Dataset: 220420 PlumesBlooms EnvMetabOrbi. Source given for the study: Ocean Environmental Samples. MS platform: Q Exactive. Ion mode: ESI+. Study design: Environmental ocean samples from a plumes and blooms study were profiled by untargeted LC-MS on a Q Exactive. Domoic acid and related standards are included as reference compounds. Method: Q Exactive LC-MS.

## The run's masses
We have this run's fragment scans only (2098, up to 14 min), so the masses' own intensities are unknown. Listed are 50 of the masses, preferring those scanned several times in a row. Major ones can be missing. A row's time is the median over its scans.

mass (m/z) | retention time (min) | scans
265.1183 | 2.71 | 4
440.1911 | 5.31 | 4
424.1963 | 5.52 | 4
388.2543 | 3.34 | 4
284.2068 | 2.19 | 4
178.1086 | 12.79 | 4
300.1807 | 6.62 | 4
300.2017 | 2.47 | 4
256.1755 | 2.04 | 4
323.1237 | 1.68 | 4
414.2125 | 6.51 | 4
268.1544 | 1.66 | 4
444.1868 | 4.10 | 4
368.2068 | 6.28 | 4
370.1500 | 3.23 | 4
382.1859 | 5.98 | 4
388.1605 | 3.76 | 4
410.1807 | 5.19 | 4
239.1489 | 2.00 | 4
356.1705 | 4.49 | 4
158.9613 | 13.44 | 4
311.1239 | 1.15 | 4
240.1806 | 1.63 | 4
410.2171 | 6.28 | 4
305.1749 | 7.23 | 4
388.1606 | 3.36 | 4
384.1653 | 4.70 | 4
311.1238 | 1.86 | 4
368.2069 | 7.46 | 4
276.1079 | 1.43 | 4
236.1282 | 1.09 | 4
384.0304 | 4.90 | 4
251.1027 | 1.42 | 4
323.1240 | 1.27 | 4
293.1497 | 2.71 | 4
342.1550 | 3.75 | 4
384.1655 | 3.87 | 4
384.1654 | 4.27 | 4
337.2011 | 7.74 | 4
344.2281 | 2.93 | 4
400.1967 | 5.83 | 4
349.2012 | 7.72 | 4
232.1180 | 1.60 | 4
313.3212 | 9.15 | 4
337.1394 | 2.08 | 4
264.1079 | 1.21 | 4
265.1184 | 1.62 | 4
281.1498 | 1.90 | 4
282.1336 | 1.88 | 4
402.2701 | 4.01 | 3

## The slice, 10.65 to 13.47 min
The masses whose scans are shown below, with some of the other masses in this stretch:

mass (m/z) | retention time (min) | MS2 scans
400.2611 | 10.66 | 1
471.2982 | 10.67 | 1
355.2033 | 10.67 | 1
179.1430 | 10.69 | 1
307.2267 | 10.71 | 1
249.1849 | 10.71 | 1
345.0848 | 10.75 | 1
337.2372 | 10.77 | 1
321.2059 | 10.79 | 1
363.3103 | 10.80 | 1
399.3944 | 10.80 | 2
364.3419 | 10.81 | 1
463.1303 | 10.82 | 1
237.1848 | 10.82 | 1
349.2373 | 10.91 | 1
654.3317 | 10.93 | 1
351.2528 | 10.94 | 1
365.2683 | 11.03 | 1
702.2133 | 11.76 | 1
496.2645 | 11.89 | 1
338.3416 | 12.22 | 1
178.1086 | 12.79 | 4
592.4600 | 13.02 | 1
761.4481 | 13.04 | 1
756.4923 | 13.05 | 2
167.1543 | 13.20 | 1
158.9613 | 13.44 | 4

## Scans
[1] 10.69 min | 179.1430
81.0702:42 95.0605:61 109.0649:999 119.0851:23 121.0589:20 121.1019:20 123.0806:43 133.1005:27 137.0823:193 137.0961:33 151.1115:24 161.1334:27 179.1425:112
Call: C12H19O+; most likely C12H18O as [M+H]+. No structure assigned. Estimated probability 0.96. Class: Phenols.
Ranked candidates for C12H18O [M+H]+: Amylmetacresol, CCCCCc1ccc(C)cc1O 47% | 2-[(Z)-hex-2-enyl]-3-methylcyclopent-2-en-1-one, CCCC=CCC1=C(C)CCC1=O 5% | not listed 48%
Peak formulas, by exact mass: 179.1425 precursor | 123.0806 C8H11O+ (C4H8 lost) | 109.0649 C7H9O+ (C5H10 lost) | 81.0702 C6H9+ (C6H10O lost)

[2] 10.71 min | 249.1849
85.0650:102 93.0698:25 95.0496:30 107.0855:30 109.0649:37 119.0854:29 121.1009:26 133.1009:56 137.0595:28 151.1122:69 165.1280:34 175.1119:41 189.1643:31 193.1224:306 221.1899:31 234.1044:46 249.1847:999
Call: Ion formula C16H25O2+; adduct and structure open. Estimated probability 0.93.
Peak formulas, by exact mass: 249.1847 precursor | 221.1899 C15H25O+ (CO lost) | 193.1224 C12H17O2+ (C4H8 lost) | 189.1643 C14H21+ (C2H4O2 lost) | 175.1119 C12H15O+ (C4H10O lost) | 165.1280 C11H17O+ (C5H8O lost) | 151.1122 C10H15O+ (C6H10O lost) | 137.0595 C8H9O2+ | 133.1009 C10H13+ | 121.1009 C9H13+ | 119.0854 C9H11+ | 109.0649 C7H9O+ | 107.0855 C8H11+ | 95.0496 C6H7O+ | 93.0698 C7H9+ | 85.0650 C5H9O+

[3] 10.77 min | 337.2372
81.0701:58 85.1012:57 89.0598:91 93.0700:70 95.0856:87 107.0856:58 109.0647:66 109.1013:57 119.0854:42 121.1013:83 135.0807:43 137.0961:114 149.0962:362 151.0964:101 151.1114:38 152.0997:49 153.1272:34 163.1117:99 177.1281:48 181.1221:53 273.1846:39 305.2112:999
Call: C20H33O4+; most likely C20H32O4 as [M+H]+. No structure assigned. Estimated probability 0.95.
Peak formulas, by exact mass: 305.2112 C19H29O3+ (CH4O lost) | 181.1221 C11H17O2+ | 177.1281 C12H17O+ | 163.1117 C11H15O+ | 151.0964 C6H15O4+ | 149.0962 C10H13O+ | 137.0961 C9H13O+ | 135.0807 C9H11O+ | 121.1013 C9H13+ | 119.0854 C9H11+ | 109.1013 C8H13+ | 109.0647 C7H9O+ | 107.0856 C8H11+ | 95.0856 C7H11+ | 93.0700 C7H9+ | 85.1012 C6H13+ | 81.0701 C6H9+

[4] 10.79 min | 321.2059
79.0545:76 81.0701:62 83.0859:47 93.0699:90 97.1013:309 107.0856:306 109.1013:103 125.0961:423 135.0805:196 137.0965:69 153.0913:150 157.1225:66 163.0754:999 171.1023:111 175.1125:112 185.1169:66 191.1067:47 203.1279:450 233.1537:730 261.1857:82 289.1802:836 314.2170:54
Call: C19H29O4+; most likely C19H28O4 as [M+H]+. No structure assigned. Estimated probability 0.98.
Peak formulas, by exact mass: 289.1802 C18H25O3+ (CH4O lost) | 261.1857 C17H25O2+ (C2H4O2 lost) | 233.1537 C15H21O2+ (C4H8O2 lost) | 203.1279 C10H19O4+ | 191.1067 C12H15O2+ | 185.1169 C10H17O3+ | 175.1125 C12H15O+ | 171.1023 C9H15O3+ | 163.0754 C10H11O2+ | 157.1225 C9H17O2+ | 153.0913 C9H13O2+ | 137.0965 C9H13O+ | 135.0805 C9H11O+ | 125.0961 C8H13O+ | 109.1013 C8H13+ | 107.0856 C8H11+ | 97.1013 C7H13+ | 93.0699 C7H9+ | 83.0859 C6H11+ | 81.0701 C6H9+ | 79.0545 C6H7+

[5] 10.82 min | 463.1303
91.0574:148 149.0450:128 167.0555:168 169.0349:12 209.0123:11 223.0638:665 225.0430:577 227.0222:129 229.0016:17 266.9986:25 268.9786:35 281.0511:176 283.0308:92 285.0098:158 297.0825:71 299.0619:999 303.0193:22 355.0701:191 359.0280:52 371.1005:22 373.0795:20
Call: C23H25F3N2O5S, [M+H-2H2O]+, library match (level 2). SMILES CC1CN(c2ccc(OC(F)(F)F)cc2)CC(C)N1S(=O)(=O)c1cccc2c1CC(C(=O)O)C2.
Peak formulas, by exact mass: 373.0795 C19H12F3N2O3+ (C4H10S lost) | 355.0701 C19H10F3N2O2+ | 303.0193 C15H6F3N2S+ | 299.0619 C16H13NO3S+• | 297.0825 C20H10FN2+ | 91.0574 C4H11S+

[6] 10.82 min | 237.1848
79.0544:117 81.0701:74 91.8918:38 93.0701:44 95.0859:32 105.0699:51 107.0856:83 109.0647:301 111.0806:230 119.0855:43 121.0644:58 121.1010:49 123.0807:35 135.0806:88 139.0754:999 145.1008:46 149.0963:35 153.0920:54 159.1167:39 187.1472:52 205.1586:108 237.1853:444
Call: Ion formula C15H25O2+; adduct and structure open. Estimated probability 1.00.
Peak formulas, by exact mass: 237.1853 precursor | 205.1586 C14H21O+ (CH4O lost) | 153.0920 C9H13O2+ (C6H12 lost) | 139.0754 C8H11O2+ (C7H14 lost) | 135.0806 C9H11O+ | 121.1010 C9H13+ | 121.0644 C8H9O+ | 119.0855 C9H11+ | 111.0806 C7H11O+ | 109.0647 C7H9O+ | 107.0856 C8H11+ | 105.0699 C8H9+ | 93.0701 C7H9+ | 81.0701 C6H9+ | 79.0544 C6H7+

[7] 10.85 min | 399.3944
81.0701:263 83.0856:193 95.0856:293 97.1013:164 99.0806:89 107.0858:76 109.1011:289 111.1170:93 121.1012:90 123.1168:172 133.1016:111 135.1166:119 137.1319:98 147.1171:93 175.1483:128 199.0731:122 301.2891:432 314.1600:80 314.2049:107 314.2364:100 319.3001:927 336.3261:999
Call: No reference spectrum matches. Ranked ion formulas (unconfirmed): C24H51N2O2+ 0.26. Fragments with one fitting formula: 147.1171 C11H15+, 135.1166 C10H15+, 133.1016 C10H13+, 123.1168 C9H15+, 121.1012 C9H13+, 111.1170 C8H15+, 109.1011 C8H13+, 107.0858 C8H11+, 99.0806 C6H11O+, 97.1013 C7H13+, 95.0856 C7H11+, 83.0856 C6H11+, 81.0701 C6H9+.

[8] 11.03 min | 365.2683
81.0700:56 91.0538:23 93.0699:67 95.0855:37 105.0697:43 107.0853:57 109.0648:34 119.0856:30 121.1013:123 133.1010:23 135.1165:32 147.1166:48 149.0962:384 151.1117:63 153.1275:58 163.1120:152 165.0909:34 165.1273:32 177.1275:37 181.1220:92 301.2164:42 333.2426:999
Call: Ion formula C22H37O4+; adduct and structure open. Estimated probability 1.00.
Peak formulas, by exact mass: 333.2426 C21H33O3+ (CH4O lost) | 301.2164 C20H29O2+ | 181.1220 C11H17O2+ | 163.1120 C11H15O+ | 153.1275 C10H17O+ | 151.1117 C10H15O+ | 149.0962 C10H13O+ | 147.1166 C11H15+ | 121.1013 C9H13+ | 107.0853 C8H11+ | 105.0697 C8H9+ | 93.0699 C7H9+ | 81.0700 C6H9+

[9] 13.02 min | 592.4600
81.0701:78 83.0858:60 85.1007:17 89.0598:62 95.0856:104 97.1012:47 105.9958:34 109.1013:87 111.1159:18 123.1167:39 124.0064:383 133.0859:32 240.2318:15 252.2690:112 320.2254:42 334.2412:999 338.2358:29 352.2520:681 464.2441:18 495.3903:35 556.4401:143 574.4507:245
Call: C32H66NO6S+; most likely C32H65NO6S as [M+H]+. No structure assigned. Estimated probability 0.95. Class: Fatty Acyls.
Ranked candidates for C32H65NO6S [M+H]+: CC(C)CCCCCCCCCCCC(O)C(CS(=O)(=O)O)NC(=O)C(O)CCCCCCCCCCC(C)C 23% | CCCCCCCCCCCCCCC(O)C(CS(=O)(=O)O)NC(=O)C(O)CCCCCCCCCCCCC 3% | not listed 74%
Peak formulas, by exact mass: 574.4507 C32H64NO5S+ (H2O lost) | 556.4401 C32H62NO4S+ (2 H2O lost) | 352.2520 C17H38NO4S+ | 334.2412 C17H36NO3S+ | 320.2254 C16H34NO3S+ | 252.2690 C17H34N+ | 124.0064 C2H6NO3S+ | 109.1013 C8H13+ | 97.1012 C7H13+ | 95.0856 C7H11+ | 83.0858 C6H11+ | 81.0701 C6H9+

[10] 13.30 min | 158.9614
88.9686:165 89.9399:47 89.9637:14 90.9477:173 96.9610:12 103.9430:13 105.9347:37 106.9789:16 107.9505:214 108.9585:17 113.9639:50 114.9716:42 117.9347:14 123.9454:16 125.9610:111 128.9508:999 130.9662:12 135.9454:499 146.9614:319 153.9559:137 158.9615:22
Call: Likely salt cluster ion. Estimated probability 0.80.

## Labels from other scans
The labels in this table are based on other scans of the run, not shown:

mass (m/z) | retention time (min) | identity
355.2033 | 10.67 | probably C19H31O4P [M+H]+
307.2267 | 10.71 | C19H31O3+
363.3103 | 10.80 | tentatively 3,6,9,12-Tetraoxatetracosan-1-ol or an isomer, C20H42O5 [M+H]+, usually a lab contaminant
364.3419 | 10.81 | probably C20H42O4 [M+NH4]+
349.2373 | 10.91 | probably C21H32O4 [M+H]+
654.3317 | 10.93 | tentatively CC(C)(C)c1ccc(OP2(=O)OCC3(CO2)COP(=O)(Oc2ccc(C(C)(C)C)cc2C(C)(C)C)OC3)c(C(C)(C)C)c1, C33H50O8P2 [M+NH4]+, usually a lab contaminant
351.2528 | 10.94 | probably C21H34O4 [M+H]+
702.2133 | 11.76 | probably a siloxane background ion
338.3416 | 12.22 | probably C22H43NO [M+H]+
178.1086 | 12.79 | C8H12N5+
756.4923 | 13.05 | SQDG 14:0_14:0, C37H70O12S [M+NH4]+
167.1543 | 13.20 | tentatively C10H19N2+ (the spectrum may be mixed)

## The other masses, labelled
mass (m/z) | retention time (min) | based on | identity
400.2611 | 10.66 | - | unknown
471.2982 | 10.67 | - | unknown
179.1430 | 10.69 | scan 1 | probably C12H18O [M+H]+
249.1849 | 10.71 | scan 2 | C16H25O2+
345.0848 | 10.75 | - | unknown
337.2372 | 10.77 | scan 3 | probably C20H32O4 [M+H]+
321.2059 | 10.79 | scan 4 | probably C19H28O4 [M+H]+
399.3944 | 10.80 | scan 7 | unknown
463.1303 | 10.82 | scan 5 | putatively CC1CN(c2ccc(OC(F)(F)F)cc2)CC(C)N1S(=O)(=O)c1cccc2c1CC(C(=O)O)C2, C23H25F3N2O5S [M+H-2H2O]+
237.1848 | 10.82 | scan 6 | C15H25O2+
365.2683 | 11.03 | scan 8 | C22H37O4+
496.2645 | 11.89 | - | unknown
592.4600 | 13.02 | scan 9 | probably C32H65NO6S [M+H]+
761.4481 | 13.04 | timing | probably [M+Na]+ of the molecule that gives 756.4923 (SQDG 14:0_14:0)
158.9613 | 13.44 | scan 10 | probably a salt cluster ion

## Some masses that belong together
- At 13.05 min, 2 masses probably come from one molecule, SQDG 14:0_14:0 (C37H70O12S): 756.4923 [M+NH4]+ and 761.4481 [M+Na]+.